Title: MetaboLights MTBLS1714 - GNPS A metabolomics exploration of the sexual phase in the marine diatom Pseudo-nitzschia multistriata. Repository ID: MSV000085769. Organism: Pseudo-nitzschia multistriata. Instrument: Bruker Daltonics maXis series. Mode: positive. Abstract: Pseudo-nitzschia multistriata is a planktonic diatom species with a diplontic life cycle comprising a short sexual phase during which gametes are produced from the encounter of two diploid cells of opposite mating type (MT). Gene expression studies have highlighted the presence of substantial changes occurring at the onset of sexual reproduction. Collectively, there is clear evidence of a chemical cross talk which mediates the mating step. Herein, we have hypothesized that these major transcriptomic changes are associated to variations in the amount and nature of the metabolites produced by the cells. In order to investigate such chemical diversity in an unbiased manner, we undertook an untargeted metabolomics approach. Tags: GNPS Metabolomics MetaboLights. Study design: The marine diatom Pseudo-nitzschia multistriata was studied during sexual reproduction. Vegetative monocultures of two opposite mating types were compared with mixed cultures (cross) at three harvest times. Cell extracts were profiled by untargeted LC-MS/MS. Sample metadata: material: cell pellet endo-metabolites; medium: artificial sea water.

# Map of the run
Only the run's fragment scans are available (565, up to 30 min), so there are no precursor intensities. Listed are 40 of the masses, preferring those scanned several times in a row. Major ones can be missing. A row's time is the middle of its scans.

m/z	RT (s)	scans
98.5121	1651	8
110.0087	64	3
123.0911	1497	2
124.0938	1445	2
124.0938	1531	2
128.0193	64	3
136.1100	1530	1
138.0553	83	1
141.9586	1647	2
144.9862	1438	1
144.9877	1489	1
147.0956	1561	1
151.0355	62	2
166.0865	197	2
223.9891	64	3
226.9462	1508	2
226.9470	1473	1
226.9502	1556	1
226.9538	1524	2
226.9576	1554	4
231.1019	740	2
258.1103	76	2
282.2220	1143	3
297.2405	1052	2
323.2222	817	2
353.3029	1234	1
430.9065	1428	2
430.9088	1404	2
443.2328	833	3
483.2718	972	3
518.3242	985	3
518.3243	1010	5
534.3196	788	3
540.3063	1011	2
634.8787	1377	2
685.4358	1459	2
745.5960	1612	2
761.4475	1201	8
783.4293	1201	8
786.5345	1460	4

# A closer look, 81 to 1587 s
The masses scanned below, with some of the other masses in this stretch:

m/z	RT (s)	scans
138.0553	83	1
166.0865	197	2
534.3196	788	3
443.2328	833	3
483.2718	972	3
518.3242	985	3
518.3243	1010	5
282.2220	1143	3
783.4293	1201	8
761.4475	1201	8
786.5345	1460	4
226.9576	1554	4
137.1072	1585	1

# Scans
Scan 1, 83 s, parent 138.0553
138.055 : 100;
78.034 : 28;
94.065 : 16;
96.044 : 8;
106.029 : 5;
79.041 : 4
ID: Composition C7H8NO2+; not identified further. Estimated probability 1.00.
Peak formulas, by exact mass: 78.034 C5H4N+ (loss of C2H4O2); 79.041 C5H5N+•; 94.065 C6H8N+ (loss of CO2); 96.044 C5H6NO+ (loss of C2H2O); 106.029 C6H4NO+ (loss of CH4O); 138.055 C7H8NO2+ precursor

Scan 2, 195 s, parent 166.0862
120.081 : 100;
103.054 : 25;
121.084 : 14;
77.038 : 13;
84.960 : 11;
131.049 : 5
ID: [M+H]+ of C9H11NO2: Phenylalanine, NC(Cc1ccccc1)C(=O)O. Estimated probability 0.90.
Possible structures for C9H11NO2 [M+H]+ (probability): Phenylalanine, NC(Cc1ccccc1)C(=O)O (0.90); none of these (0.10)
Peak formulas, by exact mass: 77.038 C6H5+ phenyl; 103.054 C8H7+ (loss of CH5NO2); 120.081 C8H10N+ phenylalanine immonium; 131.049 C9H7O+ (loss of H2O + NH3)

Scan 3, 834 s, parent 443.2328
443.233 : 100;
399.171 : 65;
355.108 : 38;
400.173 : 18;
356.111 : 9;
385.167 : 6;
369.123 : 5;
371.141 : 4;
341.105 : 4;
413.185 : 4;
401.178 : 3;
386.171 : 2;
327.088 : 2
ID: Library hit: Rhodamine B; C28H30N2O3; [M+H]+; CCN(CC)c1ccc2c(-c3ccccc3C(=O)[O-])c3ccc(N(CC)CC)cc3[o+]c2c1. Ambiguous: Rhodamine B base (CCN(CC)c1ccc2c(c1)Oc1cc(N(CC)CC)ccc1C21OC(=O)c2ccccc21) fits too.
Peak formulas, by exact mass: 371.141 C23H19N2O3+ (loss of C5H12); 399.171 C25H23N2O3+ (loss of C3H8); 413.185 C26H25N2O3+ (loss of C2H6); 443.233 C28H31N2O3+ precursor

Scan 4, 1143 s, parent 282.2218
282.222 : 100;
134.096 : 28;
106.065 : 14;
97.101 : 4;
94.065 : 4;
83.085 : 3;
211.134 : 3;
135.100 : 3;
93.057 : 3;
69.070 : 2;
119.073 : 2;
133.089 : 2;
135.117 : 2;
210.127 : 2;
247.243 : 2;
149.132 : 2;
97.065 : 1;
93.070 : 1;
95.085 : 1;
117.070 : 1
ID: Likely formula C20H27N ([M+H]+, ion C20H28N+). Estimated probability 0.98.
Peak formulas, by exact mass: 69.070 C5H9+; 83.085 C6H11+; 93.070 C7H9+; 94.065 C6H8N+; 95.085 C7H11+; 97.101 C7H13+; 106.065 C7H8N+; 117.070 C9H9+; 134.096 C9H12N+; 135.117 C10H15+; 149.132 C11H17+; 210.127 C15H16N+ (loss of C5H12); 282.222 C20H28N+ precursor

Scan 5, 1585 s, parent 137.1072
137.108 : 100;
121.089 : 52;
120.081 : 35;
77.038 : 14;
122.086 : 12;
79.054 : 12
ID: Likely formula C8H12N2 ([M+H]+, ion C8H13N2+). Estimated probability 0.93.
Peak formulas, by exact mass: 77.038 C6H5+ (loss of C2H8N2); 79.054 C6H7+ (loss of C2H6N2); 120.081 C8H10N+ (loss of NH3); 121.089 C8H11N+•; 137.108 C8H13N2+ precursor

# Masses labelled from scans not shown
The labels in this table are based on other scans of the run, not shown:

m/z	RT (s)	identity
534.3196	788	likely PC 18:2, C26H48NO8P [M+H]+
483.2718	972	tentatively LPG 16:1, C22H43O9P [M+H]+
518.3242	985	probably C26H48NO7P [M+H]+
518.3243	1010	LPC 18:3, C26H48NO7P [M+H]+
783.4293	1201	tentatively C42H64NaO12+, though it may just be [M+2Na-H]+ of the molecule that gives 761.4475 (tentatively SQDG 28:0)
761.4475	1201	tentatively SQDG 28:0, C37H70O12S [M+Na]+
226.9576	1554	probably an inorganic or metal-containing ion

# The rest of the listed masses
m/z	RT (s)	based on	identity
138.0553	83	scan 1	C7H8NO2+
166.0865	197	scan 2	Phenylalanine, C9H11NO2 [M+H]+
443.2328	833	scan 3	putatively Rhodamine B or an isomer, C28H30N2O3 [M+H]+, usually a lab contaminant
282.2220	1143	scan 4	probably C20H27N [M+H]+
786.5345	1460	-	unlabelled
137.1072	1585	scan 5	probably C8H12N2 [M+H]+